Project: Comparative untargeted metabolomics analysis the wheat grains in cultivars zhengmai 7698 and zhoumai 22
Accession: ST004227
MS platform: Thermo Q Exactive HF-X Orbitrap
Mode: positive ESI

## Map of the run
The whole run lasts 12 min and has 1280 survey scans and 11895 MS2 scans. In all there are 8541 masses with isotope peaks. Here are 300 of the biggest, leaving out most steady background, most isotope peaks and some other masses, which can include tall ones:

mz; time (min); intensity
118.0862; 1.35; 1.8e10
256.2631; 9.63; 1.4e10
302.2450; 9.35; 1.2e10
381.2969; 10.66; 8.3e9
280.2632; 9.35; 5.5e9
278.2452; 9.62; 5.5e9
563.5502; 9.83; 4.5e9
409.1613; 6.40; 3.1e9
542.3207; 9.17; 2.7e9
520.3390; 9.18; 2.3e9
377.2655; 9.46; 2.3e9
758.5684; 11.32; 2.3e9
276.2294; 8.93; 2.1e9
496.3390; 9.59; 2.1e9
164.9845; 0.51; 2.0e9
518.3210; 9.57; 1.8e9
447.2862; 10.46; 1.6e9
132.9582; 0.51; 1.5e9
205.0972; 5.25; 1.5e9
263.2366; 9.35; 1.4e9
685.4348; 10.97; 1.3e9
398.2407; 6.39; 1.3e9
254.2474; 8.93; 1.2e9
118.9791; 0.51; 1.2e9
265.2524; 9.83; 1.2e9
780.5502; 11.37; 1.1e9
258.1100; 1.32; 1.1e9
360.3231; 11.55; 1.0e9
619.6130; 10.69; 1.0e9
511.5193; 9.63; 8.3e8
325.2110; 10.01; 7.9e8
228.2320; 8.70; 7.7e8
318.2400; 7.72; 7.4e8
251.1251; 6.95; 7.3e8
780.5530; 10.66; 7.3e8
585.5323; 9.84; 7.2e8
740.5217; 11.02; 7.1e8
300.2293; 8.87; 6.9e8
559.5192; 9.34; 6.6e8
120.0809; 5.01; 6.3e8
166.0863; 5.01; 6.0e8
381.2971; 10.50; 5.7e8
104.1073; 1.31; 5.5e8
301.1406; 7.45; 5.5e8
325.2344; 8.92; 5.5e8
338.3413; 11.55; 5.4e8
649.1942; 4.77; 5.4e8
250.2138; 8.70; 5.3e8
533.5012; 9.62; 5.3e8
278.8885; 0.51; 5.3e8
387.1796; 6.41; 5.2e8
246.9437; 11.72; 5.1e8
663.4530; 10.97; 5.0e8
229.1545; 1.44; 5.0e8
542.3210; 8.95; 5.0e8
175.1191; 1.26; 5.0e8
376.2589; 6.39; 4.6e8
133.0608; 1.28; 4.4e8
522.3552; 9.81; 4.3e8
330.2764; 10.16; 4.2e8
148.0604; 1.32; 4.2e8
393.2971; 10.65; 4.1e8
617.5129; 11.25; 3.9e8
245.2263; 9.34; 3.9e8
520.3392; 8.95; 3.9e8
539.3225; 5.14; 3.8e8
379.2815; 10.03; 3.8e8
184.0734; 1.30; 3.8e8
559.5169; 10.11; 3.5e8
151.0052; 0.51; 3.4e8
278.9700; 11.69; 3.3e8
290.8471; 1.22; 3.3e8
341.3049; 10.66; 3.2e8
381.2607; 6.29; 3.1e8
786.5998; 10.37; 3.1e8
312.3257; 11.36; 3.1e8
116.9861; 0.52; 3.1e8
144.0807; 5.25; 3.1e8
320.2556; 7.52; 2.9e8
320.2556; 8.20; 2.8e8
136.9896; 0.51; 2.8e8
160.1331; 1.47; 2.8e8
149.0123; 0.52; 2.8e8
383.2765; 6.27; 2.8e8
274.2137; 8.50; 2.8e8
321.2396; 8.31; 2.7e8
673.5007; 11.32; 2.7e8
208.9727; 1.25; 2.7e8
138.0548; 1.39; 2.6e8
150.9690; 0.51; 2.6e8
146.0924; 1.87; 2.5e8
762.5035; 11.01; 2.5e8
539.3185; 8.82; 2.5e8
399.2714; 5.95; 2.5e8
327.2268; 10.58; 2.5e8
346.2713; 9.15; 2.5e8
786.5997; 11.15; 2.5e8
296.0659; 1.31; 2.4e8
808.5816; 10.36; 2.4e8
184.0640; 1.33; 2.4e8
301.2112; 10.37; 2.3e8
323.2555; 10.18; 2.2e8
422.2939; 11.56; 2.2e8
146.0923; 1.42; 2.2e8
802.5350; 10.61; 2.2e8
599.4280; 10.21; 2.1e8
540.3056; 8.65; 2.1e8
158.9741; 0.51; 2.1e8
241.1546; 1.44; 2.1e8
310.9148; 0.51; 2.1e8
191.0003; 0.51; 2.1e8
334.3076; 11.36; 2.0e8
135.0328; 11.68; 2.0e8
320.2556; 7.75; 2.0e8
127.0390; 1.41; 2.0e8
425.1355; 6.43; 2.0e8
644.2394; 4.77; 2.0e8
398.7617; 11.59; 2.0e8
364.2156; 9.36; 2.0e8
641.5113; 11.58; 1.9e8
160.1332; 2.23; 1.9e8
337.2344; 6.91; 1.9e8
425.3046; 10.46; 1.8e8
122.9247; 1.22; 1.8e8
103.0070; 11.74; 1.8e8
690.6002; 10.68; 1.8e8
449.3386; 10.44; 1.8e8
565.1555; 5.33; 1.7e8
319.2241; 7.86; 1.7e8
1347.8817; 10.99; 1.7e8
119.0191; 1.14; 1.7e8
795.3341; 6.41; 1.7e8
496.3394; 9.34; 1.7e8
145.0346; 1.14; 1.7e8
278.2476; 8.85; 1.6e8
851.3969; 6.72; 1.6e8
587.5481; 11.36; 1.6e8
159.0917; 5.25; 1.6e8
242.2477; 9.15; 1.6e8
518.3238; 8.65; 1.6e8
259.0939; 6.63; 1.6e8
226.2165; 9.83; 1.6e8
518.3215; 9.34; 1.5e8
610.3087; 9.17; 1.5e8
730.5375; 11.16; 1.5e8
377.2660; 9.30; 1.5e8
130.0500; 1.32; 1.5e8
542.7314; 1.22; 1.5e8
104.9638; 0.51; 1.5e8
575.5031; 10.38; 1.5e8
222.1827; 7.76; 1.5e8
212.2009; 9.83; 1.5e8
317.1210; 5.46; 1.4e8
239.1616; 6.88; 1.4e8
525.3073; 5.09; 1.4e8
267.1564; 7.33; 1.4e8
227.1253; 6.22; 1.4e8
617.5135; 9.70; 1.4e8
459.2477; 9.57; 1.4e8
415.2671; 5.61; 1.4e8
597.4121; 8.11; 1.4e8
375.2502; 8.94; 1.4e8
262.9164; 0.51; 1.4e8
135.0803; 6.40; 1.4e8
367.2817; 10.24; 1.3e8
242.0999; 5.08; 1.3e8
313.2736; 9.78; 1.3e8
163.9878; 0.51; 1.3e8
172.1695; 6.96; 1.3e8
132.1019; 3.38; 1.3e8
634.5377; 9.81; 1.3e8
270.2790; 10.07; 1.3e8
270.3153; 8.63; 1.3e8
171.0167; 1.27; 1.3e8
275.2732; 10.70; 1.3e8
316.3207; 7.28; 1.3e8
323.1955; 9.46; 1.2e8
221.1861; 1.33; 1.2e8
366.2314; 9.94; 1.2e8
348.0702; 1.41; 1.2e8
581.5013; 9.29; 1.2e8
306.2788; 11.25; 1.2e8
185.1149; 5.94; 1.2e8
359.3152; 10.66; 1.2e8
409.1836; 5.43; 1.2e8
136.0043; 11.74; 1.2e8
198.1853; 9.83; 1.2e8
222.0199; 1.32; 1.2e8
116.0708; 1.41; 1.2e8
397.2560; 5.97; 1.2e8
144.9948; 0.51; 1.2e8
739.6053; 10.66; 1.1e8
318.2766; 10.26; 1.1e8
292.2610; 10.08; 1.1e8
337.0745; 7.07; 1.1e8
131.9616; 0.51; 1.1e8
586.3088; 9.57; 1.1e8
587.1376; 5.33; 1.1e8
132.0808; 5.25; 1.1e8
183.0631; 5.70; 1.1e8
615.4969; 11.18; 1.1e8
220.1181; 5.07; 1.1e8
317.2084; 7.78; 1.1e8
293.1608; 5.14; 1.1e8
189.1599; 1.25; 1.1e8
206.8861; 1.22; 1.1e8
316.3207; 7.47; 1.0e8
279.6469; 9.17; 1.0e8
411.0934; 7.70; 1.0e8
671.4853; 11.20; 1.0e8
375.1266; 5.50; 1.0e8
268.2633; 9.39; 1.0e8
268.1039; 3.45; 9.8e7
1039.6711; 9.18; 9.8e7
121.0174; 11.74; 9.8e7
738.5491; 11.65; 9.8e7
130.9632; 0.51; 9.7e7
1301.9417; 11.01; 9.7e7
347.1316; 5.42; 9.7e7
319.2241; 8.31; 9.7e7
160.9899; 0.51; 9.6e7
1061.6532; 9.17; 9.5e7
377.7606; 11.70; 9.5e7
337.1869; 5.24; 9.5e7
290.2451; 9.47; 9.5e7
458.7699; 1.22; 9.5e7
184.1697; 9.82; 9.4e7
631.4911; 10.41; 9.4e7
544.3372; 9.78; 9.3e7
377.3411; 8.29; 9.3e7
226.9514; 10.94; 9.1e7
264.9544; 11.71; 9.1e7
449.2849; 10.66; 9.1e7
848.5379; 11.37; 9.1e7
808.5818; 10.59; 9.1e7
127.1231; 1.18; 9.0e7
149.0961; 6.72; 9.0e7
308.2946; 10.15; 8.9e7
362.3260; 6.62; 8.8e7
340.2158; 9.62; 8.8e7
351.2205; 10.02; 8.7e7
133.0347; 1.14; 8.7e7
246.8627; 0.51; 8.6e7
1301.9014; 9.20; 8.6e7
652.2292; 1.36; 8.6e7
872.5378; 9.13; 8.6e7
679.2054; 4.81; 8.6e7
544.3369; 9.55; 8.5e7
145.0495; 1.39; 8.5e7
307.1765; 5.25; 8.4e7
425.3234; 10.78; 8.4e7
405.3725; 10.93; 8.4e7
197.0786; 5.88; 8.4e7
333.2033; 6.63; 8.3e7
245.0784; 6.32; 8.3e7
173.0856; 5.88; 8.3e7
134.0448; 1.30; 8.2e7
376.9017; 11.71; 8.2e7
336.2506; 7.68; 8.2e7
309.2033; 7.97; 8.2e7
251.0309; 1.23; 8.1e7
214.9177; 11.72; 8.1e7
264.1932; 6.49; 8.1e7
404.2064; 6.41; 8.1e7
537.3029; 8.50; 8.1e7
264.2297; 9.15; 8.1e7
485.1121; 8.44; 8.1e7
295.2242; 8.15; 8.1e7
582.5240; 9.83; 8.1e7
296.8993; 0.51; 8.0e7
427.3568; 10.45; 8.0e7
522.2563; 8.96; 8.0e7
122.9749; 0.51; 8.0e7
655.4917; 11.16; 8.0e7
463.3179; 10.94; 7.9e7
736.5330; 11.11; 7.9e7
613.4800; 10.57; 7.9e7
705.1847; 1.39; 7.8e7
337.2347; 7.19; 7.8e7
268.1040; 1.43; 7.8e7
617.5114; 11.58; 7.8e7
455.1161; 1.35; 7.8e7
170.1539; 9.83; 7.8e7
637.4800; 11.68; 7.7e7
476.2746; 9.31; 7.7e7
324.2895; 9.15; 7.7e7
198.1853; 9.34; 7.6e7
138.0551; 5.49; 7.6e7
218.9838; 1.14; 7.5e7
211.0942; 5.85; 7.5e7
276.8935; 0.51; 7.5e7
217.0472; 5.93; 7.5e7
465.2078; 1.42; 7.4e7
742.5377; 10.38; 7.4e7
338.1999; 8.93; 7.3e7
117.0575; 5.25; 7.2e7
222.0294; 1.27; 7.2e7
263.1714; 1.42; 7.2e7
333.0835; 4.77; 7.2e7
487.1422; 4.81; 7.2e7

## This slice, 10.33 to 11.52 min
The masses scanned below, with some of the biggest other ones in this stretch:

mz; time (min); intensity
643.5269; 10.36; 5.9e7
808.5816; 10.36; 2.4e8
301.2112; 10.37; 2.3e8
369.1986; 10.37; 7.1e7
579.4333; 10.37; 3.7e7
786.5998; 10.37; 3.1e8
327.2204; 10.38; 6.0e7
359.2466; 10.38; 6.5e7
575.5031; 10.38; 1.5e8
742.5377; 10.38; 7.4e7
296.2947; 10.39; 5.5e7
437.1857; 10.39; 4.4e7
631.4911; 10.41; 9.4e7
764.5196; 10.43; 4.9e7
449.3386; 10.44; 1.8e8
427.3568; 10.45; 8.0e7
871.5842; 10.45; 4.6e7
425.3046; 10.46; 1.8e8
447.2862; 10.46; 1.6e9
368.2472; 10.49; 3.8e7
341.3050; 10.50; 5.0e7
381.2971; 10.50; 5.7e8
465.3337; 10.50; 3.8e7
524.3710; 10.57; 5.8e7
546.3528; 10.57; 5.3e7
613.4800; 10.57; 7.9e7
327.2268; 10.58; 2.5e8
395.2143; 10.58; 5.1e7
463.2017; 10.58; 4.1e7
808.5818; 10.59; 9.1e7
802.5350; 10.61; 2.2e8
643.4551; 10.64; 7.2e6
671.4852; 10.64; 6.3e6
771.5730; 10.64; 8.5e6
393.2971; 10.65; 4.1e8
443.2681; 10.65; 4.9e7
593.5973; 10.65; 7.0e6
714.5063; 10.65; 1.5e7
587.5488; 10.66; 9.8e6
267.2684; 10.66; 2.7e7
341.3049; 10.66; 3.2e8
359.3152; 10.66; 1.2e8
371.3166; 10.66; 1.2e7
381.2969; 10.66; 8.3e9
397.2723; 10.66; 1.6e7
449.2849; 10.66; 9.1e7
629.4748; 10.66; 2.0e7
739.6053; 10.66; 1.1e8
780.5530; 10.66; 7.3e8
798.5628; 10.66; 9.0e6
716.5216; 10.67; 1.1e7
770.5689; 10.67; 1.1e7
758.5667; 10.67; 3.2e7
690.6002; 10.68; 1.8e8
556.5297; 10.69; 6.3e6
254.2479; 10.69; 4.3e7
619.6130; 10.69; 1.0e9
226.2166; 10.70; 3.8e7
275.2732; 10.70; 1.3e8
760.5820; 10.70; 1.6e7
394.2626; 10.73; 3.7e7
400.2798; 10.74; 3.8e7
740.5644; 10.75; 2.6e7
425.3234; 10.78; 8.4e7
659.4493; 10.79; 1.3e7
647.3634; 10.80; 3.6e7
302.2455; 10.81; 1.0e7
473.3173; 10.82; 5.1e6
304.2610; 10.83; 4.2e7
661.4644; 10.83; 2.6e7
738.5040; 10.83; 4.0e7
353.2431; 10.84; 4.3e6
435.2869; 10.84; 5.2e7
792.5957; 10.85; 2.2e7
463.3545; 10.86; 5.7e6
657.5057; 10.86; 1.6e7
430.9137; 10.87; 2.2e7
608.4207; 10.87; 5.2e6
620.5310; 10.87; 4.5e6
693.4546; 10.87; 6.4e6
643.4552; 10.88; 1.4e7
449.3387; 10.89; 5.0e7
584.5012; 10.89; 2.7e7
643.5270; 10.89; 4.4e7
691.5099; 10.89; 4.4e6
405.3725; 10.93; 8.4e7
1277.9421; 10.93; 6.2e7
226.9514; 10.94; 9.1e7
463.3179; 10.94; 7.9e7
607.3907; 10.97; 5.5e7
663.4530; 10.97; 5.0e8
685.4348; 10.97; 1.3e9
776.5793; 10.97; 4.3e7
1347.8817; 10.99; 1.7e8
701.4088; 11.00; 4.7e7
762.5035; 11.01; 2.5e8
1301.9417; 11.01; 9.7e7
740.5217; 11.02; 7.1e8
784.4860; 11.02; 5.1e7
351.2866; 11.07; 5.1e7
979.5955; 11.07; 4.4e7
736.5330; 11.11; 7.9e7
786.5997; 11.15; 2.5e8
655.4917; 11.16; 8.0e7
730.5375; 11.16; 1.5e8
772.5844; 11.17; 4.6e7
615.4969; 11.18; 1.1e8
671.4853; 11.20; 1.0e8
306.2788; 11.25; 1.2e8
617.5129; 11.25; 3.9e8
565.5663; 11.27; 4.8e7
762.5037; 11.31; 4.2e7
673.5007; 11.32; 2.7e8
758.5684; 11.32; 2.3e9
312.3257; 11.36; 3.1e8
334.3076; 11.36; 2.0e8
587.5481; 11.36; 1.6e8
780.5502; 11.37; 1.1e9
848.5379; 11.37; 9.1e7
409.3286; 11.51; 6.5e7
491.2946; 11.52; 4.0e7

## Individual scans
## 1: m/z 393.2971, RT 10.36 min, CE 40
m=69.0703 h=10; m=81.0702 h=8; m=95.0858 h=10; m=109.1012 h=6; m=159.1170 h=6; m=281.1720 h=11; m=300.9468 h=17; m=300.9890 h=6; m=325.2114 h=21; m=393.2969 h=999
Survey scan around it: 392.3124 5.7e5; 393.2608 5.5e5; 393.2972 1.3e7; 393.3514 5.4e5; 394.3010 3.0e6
C22H42NaO4+; most likely C22H42O4 as [M+Na]+. No structure assigned. A better scan would help confirm this. (p = 0.89).
Chance of each structure for C22H42O4 [M+Na]+:
- Dioctyl adipate, CCCCCCCCOC(=O)CCCCC(=O)OCCCCCCCC, p=0.18
- Di(2-ethylhexyl) adipate, CCCCC(CC)COC(=O)CCCCC(=O)OCC(CC)CCCC, p=0.05
- bis(6-methylheptyl) hexanedioate, CC(C)CCCCCOC(=O)CCCCC(=O)OCCCCCC(C)C, p=0.03
- something else, p=0.74
Assigned peaks:
- 393.2969 C22H42NaO4+ (precursor)
- 281.1720 C14H26NaO4+
- 159.1170 C12H15+
- 109.1012 C8H13+
- 95.0858 C7H11+
- 81.0702 C6H9+
- 69.0703 C5H9+

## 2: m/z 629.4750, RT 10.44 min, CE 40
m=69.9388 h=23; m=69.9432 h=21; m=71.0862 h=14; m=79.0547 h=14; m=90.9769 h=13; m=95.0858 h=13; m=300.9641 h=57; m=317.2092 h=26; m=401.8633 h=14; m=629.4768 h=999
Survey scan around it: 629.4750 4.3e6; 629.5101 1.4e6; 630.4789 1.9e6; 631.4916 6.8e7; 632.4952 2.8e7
Composition C37H66NaO6+; not identified further. A better scan would help confirm this.

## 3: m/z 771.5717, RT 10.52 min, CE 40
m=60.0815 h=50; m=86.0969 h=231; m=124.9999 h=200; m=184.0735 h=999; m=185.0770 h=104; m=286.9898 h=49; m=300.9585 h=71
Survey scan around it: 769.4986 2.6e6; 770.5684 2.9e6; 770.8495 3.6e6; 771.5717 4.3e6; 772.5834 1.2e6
Tentative composition C43H81NO8P+.

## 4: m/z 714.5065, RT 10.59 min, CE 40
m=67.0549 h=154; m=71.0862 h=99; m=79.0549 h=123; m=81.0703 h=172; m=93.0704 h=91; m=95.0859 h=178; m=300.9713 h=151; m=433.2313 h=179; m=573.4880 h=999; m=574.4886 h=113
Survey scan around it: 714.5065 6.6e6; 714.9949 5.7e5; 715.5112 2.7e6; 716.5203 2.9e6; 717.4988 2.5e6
Composition C39H73NO8P+; not identified further. (p = 0.98).
Assigned peaks:
- 573.4880 C37H65O4+
- 95.0859 C7H11+
- 93.0704 C7H9+
- 81.0703 C6H9+
- 79.0549 C6H7+
- 71.0862 C5H11+
- 67.0549 C5H7+

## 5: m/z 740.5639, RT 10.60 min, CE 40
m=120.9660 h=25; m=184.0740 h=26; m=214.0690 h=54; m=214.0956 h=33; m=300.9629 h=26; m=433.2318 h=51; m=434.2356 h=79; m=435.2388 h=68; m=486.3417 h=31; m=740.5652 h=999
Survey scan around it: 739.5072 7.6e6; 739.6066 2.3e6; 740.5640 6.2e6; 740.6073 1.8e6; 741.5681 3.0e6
Formula: undetermined. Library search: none.

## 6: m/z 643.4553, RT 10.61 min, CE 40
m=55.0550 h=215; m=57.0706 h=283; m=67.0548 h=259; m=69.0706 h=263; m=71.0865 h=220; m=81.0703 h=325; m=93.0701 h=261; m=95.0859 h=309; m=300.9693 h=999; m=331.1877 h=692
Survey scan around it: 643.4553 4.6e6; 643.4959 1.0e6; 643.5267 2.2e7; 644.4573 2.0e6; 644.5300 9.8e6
Tentative composition C37H64NaO7+. This ion alone may not settle the call. (p = 0.85) The spectrum may be mixed.
Assigned peaks:
- 331.1877 C18H28NaO4+
- 95.0859 C7H11+
- 93.0701 C7H9+
- 81.0703 C6H9+
- 71.0865 C5H11+
- 69.0706 C5H9+
- 67.0548 C5H7+
- 57.0706 C4H9+
- 55.0550 C4H7+

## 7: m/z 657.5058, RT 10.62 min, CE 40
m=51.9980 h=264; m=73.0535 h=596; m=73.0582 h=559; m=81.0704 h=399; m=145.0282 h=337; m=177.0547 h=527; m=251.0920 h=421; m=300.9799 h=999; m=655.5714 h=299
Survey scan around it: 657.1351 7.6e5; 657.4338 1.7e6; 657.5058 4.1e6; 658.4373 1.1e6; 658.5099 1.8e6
Composition C39H70NaO6+; not identified further. A better scan would help confirm this.

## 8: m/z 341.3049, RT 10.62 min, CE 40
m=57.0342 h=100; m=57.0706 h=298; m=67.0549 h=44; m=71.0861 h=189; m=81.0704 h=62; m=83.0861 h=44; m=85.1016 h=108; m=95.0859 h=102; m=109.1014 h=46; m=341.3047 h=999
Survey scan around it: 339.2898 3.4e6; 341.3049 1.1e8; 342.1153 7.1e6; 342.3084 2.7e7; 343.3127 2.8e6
Composition C21H41O3+; not identified further. (p = 1.00). Likely class: Glycerolipids.
Assigned peaks:
- 341.3047 C21H41O3+ (precursor)
- 109.1014 C8H13+
- 95.0859 C7H11+
- 85.1016 C6H13+
- 83.0861 C6H11+
- 81.0704 C6H9+
- 71.0861 C5H11+
- 67.0549 C5H7+
- 57.0706 C4H9+
- 57.0342 C3H5O+

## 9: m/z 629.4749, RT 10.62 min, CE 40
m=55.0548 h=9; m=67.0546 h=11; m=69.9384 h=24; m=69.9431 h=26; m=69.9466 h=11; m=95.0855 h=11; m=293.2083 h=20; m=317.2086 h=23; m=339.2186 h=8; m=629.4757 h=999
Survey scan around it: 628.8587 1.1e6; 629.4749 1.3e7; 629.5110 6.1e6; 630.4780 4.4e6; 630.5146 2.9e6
Composition C37H66NaO6+; not identified further. (p = 0.98).
Assigned peaks:
- 629.4757 C37H66NaO6+ (precursor)
- 339.2186 C19H31O5+
- 317.2086 C18H30NaO3+
- 293.2083 C16H30NaO3+
- 95.0855 C7H11+
- 67.0546 C5H7+
- 55.0548 C4H7+

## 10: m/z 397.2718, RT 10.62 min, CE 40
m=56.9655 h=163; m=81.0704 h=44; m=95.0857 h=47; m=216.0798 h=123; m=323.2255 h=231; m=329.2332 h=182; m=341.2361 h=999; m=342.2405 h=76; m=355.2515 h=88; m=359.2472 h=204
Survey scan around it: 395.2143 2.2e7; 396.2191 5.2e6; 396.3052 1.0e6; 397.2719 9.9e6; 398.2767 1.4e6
Composition C21H42KO4+; not identified further. This ion alone may not settle the call. Much of the strong signal is not assigned to this ion.

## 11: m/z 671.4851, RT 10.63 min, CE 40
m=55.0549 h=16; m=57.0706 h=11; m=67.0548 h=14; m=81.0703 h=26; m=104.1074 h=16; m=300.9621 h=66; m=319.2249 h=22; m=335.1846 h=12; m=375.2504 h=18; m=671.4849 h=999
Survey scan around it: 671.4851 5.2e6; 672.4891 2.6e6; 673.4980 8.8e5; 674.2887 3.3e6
Tentative composition C39H68NaO7+. (p = 0.65).
Assigned peaks:
- 671.4849 C39H68NaO7+ (precursor)
- 375.2504 C21H36NaO4+
- 319.2249 C18H32NaO3+
- 81.0703 C6H9+
- 67.0548 C5H7+
- 57.0706 C4H9+
- 55.0549 C4H7+

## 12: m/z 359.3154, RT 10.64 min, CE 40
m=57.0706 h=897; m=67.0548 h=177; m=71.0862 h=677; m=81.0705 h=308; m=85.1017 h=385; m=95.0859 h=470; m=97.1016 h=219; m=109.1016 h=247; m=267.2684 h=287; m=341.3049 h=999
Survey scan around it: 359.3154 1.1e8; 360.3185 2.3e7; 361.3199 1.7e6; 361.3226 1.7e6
Comes out with scan 10, and together they fit one molecule, C21H42O4, as [M+K]+ there and [M+H]+ here. Lipid MG 18:0 (C21H42O4, [M+H]+), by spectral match. Branching and the place of the chain on the backbone are not determined.
Assigned peaks:
- 341.3049 C21H41O3+ (loss of H2O)
- 267.2684 C18H35O+ (loss of C3H8O3)
- 109.1016 C8H13+
- 97.1016 C7H13+
- 95.0859 C7H11+
- 85.1017 C6H13+
- 81.0705 C6H9+
- 71.0862 C5H11+
- 67.0548 C5H7+
- 57.0706 C4H9+

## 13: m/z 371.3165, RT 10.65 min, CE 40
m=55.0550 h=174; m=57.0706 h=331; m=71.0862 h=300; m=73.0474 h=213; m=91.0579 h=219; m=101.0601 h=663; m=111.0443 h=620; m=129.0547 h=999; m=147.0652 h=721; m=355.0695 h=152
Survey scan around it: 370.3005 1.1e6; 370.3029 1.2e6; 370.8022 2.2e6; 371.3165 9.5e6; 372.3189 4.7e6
This mass peaks at the same time as that of scan 1, and together they fit one molecule, C22H42O4, as [M+Na]+ there and [M+H]+ here. Level 3: C22H42O4 | [M+H]+ | Di(2-ethylhexyl) adipate or isomer | CCCCC(CC)COC(=O)CCCCC(=O)OCC(CC)CCCC.
Assigned peaks:
- 147.0652 C6H11O4+
- 129.0547 C6H9O3+
- 111.0443 C6H7O2+
- 101.0601 C5H9O2+
- 71.0862 C5H11+
- 57.0706 C4H9+
- 55.0550 C4H7+

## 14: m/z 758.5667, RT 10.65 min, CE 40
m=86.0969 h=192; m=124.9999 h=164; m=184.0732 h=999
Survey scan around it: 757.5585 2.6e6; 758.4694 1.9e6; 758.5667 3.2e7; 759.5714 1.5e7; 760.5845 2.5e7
Lipid: PC 34:2 (C42H80NO8P, [M+H]+).
Assigned peaks:
- 184.0732 C5H15NO4P+
- 124.9999 C2H6O4P+
- 86.0969 C5H12N+

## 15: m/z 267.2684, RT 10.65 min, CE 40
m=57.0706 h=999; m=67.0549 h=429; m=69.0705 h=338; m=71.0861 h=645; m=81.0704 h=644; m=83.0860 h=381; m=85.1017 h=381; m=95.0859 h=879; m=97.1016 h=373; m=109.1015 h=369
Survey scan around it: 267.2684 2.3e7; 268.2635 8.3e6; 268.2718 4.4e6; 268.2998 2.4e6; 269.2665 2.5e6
Elutes with scan 12, whose fragments include this mass, so it may be a piece broken off in the ion source. From this scan alone: Composition C18H35O+; not identified further. (p = 1.00).
Assigned peaks:
- 109.1015 C8H13+
- 97.1016 C7H13+
- 95.0859 C7H11+
- 85.1017 C6H13+
- 83.0860 C6H11+
- 81.0704 C6H9+
- 71.0861 C5H11+
- 69.0705 C5H9+
- 67.0549 C5H7+
- 57.0706 C4H9+

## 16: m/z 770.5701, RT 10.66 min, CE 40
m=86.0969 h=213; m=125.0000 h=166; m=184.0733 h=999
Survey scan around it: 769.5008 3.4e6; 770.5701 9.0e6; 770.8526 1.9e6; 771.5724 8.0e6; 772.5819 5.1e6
Composition C43H81NO8P+; not identified further. (p = 1.00). Likely class: Glycerophospholipids.
Assigned peaks:
- 184.0733 C5H15NO4P+
- 125.0000 C2H6O4P+
- 86.0969 C5H12N+

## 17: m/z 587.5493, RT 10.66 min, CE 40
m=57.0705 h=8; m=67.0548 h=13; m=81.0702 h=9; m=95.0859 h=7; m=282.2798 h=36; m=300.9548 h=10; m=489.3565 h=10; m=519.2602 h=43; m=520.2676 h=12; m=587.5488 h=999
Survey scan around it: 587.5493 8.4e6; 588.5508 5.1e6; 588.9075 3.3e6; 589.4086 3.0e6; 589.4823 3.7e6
Composition C36H72N2NaO2+; not identified further. This ion alone may not settle the call.

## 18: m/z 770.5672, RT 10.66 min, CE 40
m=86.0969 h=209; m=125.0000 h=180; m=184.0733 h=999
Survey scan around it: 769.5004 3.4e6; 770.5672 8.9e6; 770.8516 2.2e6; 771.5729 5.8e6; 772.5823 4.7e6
Composition C43H81NO8P+; not identified further. (p = 1.00). Likely class: Glycerophospholipids.
Assigned peaks:
- 184.0733 C5H15NO4P+
- 125.0000 C2H6O4P+
- 86.0969 C5H12N+

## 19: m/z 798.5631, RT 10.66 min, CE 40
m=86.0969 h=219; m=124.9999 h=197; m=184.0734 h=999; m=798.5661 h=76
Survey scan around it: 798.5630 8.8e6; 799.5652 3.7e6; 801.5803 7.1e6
[M+H]+ of PC 36:4;O, C44H80NO9P. (p = 0.96).
Assigned peaks:
- 798.5661 C44H81NO9P+ (precursor)
- 184.0734 C5H15NO4P+
- 124.9999 C2H6O4P+
- 86.0969 C5H12N+

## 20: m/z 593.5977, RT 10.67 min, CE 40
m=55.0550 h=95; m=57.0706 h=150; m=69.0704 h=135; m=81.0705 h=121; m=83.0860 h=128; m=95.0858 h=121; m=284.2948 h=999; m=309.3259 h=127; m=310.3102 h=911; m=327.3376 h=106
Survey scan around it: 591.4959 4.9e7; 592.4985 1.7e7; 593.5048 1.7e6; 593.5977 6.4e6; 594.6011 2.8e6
C38H77N2O2+; most likely C38H76N2O2 as [M+H]+. No structure assigned. (p = 0.93).
Assigned peaks:
- 327.3376 C20H43N2O+
- 310.3102 C20H40NO+
- 309.3259 C20H41N2+
- 284.2948 C18H38NO+
- 95.0858 C7H11+
- 83.0860 C6H11+
- 81.0705 C6H9+
- 69.0704 C5H9+
- 57.0706 C4H9+
- 55.0550 C4H7+

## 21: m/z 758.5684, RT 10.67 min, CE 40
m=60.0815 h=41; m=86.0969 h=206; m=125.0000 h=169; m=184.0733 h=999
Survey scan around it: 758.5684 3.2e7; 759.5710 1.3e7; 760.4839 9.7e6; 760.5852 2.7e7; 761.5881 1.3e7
phosphatidylcholine; PC 34:2; C42H80NO8P; [M+H]+. Sum composition; the individual chains are not resolved.
Assigned peaks:
- 184.0733 C5H15NO4P+
- 125.0000 C2H6O4P+
- 86.0969 C5H12N+
- 60.0815 C3H10N+

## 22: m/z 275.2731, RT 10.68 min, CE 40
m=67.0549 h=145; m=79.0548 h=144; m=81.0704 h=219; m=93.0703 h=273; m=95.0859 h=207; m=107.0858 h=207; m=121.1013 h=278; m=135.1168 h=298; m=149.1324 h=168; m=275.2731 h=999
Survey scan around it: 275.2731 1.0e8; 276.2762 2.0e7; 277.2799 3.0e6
Composition C20H35+; not identified further. (p = 1.00).
Assigned peaks:
- 275.2731 C20H35+ (precursor)
- 149.1324 C11H17+
- 135.1168 C10H15+
- 121.1013 C9H13+
- 107.0858 C8H11+
- 95.0859 C7H11+
- 93.0703 C7H9+
- 81.0704 C6H9+
- 79.0548 C6H7+
- 67.0549 C5H7+

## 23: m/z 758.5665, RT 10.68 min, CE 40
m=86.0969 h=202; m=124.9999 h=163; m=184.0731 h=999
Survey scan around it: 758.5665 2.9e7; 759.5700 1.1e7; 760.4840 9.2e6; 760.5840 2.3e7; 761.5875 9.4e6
Fragments are those of a phosphatidylcholine. Mass fits PC 34:2, C42H80NO8P, as [M+H]+. Sum composition; the individual chains are not resolved.
Assigned peaks:
- 184.0731 C5H15NO4P+
- 124.9999 C2H6O4P+
- 86.0969 C5H12N+

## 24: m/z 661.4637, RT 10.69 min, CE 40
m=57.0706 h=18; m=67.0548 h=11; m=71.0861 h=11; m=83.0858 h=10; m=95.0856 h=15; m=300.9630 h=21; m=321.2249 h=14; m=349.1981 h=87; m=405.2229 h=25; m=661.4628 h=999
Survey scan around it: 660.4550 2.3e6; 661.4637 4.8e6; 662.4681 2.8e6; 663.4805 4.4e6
C37H66NaO8+; most likely C37H66O8 as [M+Na]+. No structure assigned. (p = 0.93).
Chance of each structure for C37H66O8 [M+Na]+:
- CCCCCCCCCCCCCCCC(=O)OCC(O)COC(=O)CC=CCC1C(O)CC(O)C1C=CC(O)CCCCC, p=0.07
- CCCCCC(O)C=CC1C(O)CC(O)C1CC=CCC(=O)OCC(O)COC(=O)CCCCCCCCCCCCC(C)C, p=0.06
- something else, p=0.87
Assigned peaks:
- 661.4628 C37H66NaO8+ (precursor)
- 349.1981 C18H30NaO5+
- 95.0856 C7H11+
- 83.0858 C6H11+
- 71.0861 C5H11+
- 67.0548 C5H7+
- 57.0706 C4H9+

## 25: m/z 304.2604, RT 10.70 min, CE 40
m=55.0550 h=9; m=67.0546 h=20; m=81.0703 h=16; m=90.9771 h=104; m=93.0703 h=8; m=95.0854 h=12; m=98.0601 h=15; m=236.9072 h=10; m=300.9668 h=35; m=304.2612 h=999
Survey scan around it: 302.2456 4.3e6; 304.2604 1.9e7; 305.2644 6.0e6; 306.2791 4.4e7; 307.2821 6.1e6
Tentative composition C18H35NNaO+. May be an in-source fragment.

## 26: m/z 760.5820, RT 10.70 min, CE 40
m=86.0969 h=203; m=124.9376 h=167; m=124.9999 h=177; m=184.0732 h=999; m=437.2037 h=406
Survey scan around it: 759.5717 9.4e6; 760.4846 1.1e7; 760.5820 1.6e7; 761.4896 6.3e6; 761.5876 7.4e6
Fragments are those of a phosphatidylcholine. Mass fits PC 34:1, C42H82NO8P, as [M+H]+. Only the total of carbons and double bonds is known.
Assigned peaks:
- 184.0732 C5H15NO4P+
- 124.9999 C2H6O4P+
- 86.0969 C5H12N+

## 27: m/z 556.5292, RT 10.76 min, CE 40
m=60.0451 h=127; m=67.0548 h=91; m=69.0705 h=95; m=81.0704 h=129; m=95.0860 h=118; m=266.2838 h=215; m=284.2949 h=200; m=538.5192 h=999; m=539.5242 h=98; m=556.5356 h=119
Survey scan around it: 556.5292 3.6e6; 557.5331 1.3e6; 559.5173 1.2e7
C34H70NO4+; most likely C34H69NO4 as [M+H]+. No structure assigned. (p = 0.96). Likely class: Sphingolipids.
Assigned peaks:
- 556.5356 C34H70NO4+ (precursor)
- 538.5192 C34H68NO3+ (loss of H2O)
- 284.2949 C18H38NO+
- 266.2838 C18H36N+
- 95.0860 C7H11+
- 81.0704 C6H9+
- 69.0705 C5H9+
- 67.0548 C5H7+
- 60.0451 C2H6NO+

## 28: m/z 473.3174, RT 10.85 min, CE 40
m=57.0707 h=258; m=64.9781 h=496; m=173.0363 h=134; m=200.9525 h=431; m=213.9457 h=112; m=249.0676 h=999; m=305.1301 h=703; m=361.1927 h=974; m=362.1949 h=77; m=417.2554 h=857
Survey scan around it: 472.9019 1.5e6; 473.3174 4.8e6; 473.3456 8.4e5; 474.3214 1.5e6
C29H46O3P+; most likely C29H45O3P as [M+H]+. No structure assigned. (p = 0.89). Likely class: Benzene and substituted derivatives.
Chance of each structure for C29H45O3P [M+H]+:
- CC(C)(C)c1ccc(OP(C)(=O)Oc2ccc(C(C)(C)C)cc2C(C)(C)C)c(C(C)(C)C)c1, p=0.25
- bis(2,4-ditert-butylphenyl) methyl phosphite, COP(Oc1ccc(C(C)(C)C)cc1C(C)(C)C)Oc1ccc(C(C)(C)C)cc1C(C)(C)C, p=0.14
- Cc1cc(C(C)(C)C)c(OP(O)Oc2ccc(C(C)(C)C)cc2C(C)(C)C)c(C(C)(C)C)c1, p=0.11
- something else, p=0.50
Assigned peaks:
- 417.2554 C25H38O3P+ (loss of C4H8)
- 361.1927 C21H30O3P+
- 305.1301 C17H22O3P+
- 249.0676 C13H14O3P+
- 173.0363 C7H10O3P+
- 57.0707 C4H9+

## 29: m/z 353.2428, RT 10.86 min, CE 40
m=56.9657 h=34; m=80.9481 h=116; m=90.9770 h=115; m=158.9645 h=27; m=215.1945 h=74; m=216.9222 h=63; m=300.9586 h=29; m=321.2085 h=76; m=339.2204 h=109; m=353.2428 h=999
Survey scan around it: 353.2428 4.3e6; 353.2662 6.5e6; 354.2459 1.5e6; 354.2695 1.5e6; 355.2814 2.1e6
Formula: undetermined. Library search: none. The spectrum may be mixed.

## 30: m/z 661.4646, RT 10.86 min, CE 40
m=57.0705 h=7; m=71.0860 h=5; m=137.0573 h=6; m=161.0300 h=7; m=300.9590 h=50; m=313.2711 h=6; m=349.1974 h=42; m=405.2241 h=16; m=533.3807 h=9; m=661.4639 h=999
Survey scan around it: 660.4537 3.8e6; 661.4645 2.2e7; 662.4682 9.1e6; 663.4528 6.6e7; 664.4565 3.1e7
Composition C37H66NaO8+; not identified further.

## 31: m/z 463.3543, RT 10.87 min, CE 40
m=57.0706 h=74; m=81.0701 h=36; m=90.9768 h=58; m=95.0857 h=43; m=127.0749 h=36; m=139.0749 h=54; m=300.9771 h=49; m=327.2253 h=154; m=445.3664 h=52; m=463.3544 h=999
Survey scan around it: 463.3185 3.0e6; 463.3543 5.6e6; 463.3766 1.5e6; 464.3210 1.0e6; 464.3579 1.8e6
Composition C30H48NaO2+; not identified further. This ion alone may not settle the call.

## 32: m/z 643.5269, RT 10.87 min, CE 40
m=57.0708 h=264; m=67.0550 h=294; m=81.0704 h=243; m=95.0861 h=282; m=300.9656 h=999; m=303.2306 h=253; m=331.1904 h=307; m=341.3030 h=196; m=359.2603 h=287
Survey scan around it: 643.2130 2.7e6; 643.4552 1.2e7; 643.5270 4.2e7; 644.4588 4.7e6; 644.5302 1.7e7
Composition C39H72NaO5+; not identified further.

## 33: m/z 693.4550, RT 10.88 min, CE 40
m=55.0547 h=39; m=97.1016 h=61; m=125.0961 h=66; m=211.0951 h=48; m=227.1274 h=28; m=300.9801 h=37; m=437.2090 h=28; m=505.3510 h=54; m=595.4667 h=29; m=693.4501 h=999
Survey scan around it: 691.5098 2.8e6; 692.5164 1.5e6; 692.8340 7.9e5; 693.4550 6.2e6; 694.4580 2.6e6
Small ions: 97.1016 C7H13+, 55.0547 C4H7+. Formula: undetermined. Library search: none.

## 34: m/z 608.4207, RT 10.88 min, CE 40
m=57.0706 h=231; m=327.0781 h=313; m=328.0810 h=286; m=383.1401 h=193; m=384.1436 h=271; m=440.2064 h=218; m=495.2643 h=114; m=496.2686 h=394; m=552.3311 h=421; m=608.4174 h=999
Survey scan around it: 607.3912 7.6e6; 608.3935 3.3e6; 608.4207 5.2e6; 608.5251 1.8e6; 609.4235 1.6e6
Small ions: 57.0706 C4H9+. Formula: undetermined. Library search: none. The spectrum may be mixed.

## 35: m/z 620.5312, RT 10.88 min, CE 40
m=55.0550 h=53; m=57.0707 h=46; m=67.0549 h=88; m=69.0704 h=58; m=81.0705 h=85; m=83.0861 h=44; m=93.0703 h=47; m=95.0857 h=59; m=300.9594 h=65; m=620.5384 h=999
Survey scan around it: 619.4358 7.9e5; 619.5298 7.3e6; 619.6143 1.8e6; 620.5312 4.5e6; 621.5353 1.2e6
Tentative composition C39H71O5+. The selected precursor is its M+1 isotope peak. (p = 0.71)

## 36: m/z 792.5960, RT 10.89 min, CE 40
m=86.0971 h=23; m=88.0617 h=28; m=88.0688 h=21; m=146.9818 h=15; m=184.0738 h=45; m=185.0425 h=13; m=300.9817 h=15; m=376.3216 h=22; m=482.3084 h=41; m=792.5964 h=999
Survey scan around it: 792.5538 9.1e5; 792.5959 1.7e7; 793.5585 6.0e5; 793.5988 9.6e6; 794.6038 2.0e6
Small ions: 86.0971 C5H12N+. Formula: undetermined. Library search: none.

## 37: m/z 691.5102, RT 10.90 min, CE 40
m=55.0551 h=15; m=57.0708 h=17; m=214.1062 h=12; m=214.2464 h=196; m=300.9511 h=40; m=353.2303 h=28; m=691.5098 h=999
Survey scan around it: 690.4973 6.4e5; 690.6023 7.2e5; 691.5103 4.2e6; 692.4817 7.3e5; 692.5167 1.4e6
Small ions: 57.0708 C4H9+, 55.0551 C4H7+. Formula: undetermined. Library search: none.

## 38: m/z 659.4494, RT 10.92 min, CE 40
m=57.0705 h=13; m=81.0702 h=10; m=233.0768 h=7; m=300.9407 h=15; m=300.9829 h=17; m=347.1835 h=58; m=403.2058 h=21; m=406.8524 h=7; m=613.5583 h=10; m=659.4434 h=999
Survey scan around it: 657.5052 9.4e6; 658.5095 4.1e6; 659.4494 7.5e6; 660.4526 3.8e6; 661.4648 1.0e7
Small ions: 81.0702 C6H9+, 57.0705 C4H9+. Formula: undetermined. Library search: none.

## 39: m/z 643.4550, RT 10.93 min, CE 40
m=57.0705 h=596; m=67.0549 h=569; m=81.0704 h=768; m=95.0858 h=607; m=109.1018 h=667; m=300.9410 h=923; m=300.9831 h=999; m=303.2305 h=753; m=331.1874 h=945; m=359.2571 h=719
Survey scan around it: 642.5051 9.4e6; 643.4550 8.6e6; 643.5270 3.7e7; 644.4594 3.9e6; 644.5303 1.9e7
Tentative composition C37H64NaO7+. This ion alone may not settle the call. (p = 0.89) The spectrum may be mixed.
Assigned peaks:
- 359.2571 C21H36NaO3+
- 331.1874 C18H28NaO4+
- 303.2305 C18H32NaO2+
- 109.1018 C8H13+
- 95.0858 C7H11+
- 81.0704 C6H9+
- 67.0549 C5H7+
- 57.0705 C4H9+

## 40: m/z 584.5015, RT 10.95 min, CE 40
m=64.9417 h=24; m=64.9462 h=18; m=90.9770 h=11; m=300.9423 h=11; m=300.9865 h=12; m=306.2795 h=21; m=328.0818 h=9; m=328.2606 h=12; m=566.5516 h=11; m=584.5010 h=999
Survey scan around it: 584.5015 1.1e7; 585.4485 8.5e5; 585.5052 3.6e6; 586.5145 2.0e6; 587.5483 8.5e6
Reads as inorganic or metal-containing ion. A better scan would help confirm this. (p = 0.78)

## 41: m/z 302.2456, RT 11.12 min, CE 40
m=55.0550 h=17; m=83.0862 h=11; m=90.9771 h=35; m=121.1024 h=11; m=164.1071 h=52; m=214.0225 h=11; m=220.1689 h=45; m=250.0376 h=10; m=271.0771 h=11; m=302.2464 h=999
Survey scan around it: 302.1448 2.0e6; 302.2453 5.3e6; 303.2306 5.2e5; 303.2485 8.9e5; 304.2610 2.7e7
Composition C18H33NNaO+; not identified further. This ion alone may not settle the call.

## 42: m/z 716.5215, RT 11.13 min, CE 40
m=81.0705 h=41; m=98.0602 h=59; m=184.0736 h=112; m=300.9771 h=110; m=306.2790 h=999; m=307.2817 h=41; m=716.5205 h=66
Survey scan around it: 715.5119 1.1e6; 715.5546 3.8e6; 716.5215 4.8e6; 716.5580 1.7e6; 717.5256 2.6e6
C39H75NO8P+; most likely C39H74NO8P as [M+H]+. No structure assigned. (p = 0.82).
Assigned peaks:
- 716.5205 C39H75NO8P+ (precursor)
- 306.2790 C20H36NO+
- 184.0736 C5H15NO4P+
- 98.0602 C5H8NO+
- 81.0705 C6H9+

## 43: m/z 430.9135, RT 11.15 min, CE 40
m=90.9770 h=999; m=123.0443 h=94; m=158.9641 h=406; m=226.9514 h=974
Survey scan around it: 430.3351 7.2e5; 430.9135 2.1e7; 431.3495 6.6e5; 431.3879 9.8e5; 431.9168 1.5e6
Reads as salt cluster ion. (p = 0.80)

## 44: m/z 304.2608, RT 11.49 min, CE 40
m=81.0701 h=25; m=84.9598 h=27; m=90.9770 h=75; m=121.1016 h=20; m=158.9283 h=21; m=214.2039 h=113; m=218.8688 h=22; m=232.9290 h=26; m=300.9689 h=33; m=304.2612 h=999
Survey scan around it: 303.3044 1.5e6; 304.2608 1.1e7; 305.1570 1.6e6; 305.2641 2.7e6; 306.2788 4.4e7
Tentative composition C18H35NNaO+. This ion alone may not settle the call.

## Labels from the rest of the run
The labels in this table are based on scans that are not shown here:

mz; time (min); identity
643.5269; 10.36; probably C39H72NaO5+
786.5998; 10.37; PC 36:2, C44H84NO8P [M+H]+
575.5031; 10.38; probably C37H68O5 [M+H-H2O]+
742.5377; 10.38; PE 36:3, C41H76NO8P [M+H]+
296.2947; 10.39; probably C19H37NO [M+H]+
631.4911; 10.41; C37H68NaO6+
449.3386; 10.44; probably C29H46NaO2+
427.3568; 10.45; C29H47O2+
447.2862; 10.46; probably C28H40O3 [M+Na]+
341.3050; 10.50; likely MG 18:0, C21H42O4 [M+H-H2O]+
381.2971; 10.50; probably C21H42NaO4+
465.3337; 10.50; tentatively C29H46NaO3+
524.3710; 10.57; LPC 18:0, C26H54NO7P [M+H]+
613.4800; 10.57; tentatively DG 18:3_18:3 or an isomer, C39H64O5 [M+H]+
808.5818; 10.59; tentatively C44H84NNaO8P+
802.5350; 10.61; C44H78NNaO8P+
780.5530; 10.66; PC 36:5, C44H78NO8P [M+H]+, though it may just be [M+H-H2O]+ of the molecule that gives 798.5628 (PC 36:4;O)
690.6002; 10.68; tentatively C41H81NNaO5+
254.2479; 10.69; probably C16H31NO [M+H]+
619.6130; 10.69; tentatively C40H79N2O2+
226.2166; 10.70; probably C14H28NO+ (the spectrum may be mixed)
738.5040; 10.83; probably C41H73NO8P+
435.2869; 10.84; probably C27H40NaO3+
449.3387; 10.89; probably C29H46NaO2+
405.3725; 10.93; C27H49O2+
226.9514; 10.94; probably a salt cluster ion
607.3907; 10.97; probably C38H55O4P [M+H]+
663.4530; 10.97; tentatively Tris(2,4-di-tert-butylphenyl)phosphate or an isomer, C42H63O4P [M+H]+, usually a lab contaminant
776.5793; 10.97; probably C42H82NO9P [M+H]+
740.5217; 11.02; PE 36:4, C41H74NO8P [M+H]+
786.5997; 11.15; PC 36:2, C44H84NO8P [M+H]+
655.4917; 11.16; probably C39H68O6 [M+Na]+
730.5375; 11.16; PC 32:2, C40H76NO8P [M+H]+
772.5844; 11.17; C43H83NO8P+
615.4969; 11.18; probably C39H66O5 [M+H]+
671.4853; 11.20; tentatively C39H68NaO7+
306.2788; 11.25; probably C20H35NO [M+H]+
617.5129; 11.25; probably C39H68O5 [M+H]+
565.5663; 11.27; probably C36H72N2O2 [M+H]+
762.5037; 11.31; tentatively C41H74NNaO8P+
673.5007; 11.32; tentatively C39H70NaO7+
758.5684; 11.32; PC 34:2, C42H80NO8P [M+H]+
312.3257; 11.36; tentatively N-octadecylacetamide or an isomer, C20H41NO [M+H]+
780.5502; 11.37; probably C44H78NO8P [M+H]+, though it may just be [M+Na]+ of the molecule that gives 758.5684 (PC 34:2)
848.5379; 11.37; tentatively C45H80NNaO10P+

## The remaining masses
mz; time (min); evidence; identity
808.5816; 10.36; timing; probably [M+Na]+ of the molecule that gives 786.5998 (PC 36:2)
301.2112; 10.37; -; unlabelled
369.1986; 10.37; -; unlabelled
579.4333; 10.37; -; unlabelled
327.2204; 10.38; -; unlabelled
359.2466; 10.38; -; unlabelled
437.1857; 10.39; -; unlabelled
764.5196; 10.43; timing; probably [M+Na]+ of the molecule that gives 742.5377 (PE 36:3)
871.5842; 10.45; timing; probably [2M+Na]+ of the molecule that gives 447.2862 (C28H40O3)
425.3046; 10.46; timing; probably [M+H]+ of the molecule that gives 447.2862 (C28H40O3)
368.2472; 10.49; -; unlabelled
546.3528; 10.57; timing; probably [M+Na]+ of the molecule that gives 524.3710 (LPC 18:0)
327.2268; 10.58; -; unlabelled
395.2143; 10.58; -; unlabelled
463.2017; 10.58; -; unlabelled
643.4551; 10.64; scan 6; tentatively C37H64NaO7+ (the spectrum may be mixed)
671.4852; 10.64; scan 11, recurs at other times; tentatively C39H68NaO7+ (perhaps background, or a peak's tail)
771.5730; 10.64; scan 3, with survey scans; probably an isotope peak of 770.5689
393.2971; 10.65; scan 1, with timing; probably [M+Na]+ of the molecule that gives 371.3166 (tentatively Di(2-ethylhexyl) adipate or an isomer), usually a lab contaminant
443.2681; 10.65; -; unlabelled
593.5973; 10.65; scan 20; probably C38H76N2O2 [M+H]+
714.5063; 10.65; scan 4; C39H73NO8P+
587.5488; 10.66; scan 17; probably C36H72N2NaO2+
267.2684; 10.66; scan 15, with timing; C18H35O+, probably an in-source fragment of the molecule that gives 359.3152 (putatively MG 18:0)
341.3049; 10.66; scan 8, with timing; probably [M+H-H2O]+ of the molecule that gives 359.3152 (putatively MG 18:0)
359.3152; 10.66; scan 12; putatively MG 18:0, C21H42O4 [M+H]+
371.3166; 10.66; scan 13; tentatively Di(2-ethylhexyl) adipate or an isomer, C22H42O4 [M+H]+, usually a lab contaminant
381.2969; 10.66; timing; probably [M+Na]+ of the molecule that gives 359.3152 (putatively MG 18:0)
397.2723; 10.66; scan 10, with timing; probably [M+K]+ of the molecule that gives 359.3152 (putatively MG 18:0)
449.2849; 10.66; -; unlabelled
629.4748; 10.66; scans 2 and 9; probably C37H66NaO6+
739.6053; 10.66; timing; probably [2M+Na]+ of the molecule that gives 359.3152 (putatively MG 18:0)
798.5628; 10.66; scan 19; PC 36:4;O, C44H80NO9P [M+H]+
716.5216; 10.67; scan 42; probably C39H74NO8P [M+H]+
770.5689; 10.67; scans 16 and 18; C43H81NO8P+
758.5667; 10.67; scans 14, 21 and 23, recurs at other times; PC 34:2, C42H80NO8P [M+H]+ (perhaps background, or a peak's tail)
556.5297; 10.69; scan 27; probably C34H69NO4 [M+H]+
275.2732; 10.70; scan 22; C20H35+
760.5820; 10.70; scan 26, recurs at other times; PC 34:1, C42H82NO8P [M+H]+ (perhaps background, or a peak's tail)
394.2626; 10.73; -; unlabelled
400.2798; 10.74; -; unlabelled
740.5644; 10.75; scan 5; unlabelled
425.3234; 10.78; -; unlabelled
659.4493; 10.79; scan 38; unlabelled
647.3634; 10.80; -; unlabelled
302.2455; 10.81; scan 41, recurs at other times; probably C18H33NNaO+ (perhaps background, or a peak's tail)
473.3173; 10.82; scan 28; probably C29H45O3P [M+H]+
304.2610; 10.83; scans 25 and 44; tentatively C18H35NNaO+
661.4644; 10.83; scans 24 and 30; probably C37H66O8 [M+Na]+
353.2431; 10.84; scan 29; unlabelled
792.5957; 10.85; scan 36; unlabelled
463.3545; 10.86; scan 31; probably C30H48NaO2+
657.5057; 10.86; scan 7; probably C39H70NaO6+
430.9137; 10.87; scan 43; probably a salt cluster ion
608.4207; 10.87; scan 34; unlabelled
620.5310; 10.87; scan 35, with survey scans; probably an isotope peak of 619.5297
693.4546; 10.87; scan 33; unlabelled
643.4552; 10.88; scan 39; tentatively C37H64NaO7+ (the spectrum may be mixed)
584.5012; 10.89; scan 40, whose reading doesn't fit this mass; unlabelled
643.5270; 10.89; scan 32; probably C39H72NaO5+
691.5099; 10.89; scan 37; unlabelled
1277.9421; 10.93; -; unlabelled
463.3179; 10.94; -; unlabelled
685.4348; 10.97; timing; probably [M+Na]+ of the molecule that gives 663.4530 (tentatively Tris(2,4-di-tert-butylphenyl)phosphate or an isomer), usually a lab contaminant
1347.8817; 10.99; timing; probably [2M+Na]+ of the molecule that gives 663.4530 (tentatively Tris(2,4-di-tert-butylphenyl)phosphate or an isomer), usually a lab contaminant
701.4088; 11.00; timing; probably [M+K]+ of the molecule that gives 663.4530 (tentatively Tris(2,4-di-tert-butylphenyl)phosphate or an isomer), usually a lab contaminant
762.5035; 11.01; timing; probably [M+Na]+ of the molecule that gives 740.5217 (PE 36:4)
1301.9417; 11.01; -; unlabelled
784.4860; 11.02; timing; probably [M+2Na-H]+ of the molecule that gives 740.5217 (PE 36:4)
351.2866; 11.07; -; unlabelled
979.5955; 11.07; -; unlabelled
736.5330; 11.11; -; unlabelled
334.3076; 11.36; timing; probably [M+Na]+ of the molecule that gives 312.3257 (tentatively N-octadecylacetamide or an isomer)
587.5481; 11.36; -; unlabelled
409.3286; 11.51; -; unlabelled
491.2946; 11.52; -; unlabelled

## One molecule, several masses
- At 10.37 min, 2 masses probably come from one molecule, PC 36:2 (C44H84NO8P): 786.5998 [M+H]+ and 808.5816 [M+Na]+.
- At 10.38 min, 2 masses probably come from one molecule, PE 36:3 (C41H76NO8P): 742.5377 [M+H]+ and 764.5196 [M+Na]+.
- At 10.46 min, 3 masses probably come from one molecule, C28H40O3: 447.2862 [M+Na]+, 425.3046 [M+H]+ and 871.5842 [2M+Na]+.
- At 10.57 min, 2 masses probably come from one molecule, LPC 18:0 (C26H54NO7P): 524.3710 [M+H]+ and 546.3528 [M+Na]+.
- At 10.66 min, 6 masses probably come from one molecule, putatively MG 18:0 (C21H42O4): 359.3152 [M+H]+, 381.2969 [M+Na]+, 397.2723 [M+K]+, 341.3049 [M+H-H2O]+, 739.6053 [2M+Na]+ and 267.2684 fragment.
- At 10.66 min, 2 masses probably come from one molecule, tentatively Di(2-ethylhexyl) adipate or an isomer (C22H42O4), usually a lab contaminant: 371.3166 [M+H]+ and 393.2971 [M+Na]+.
- At 10.97 min, 4 masses probably come from one molecule, tentatively Tris(2,4-di-tert-butylphenyl)phosphate or an isomer (C42H63O4P), usually a lab contaminant: 663.4530 [M+H]+, 685.4348 [M+Na]+, 701.4088 [M+K]+ and 1347.8817 [2M+Na]+.
- At 11.02 min, 3 masses probably come from one molecule, PE 36:4 (C41H74NO8P): 740.5217 [M+H]+, 762.5035 [M+Na]+ and 784.4860 [M+2Na-H]+.
- At 11.36 min, 2 masses probably come from one molecule, tentatively N-octadecylacetamide or an isomer (C20H41NO): 312.3257 [M+H]+ and 334.3076 [M+Na]+.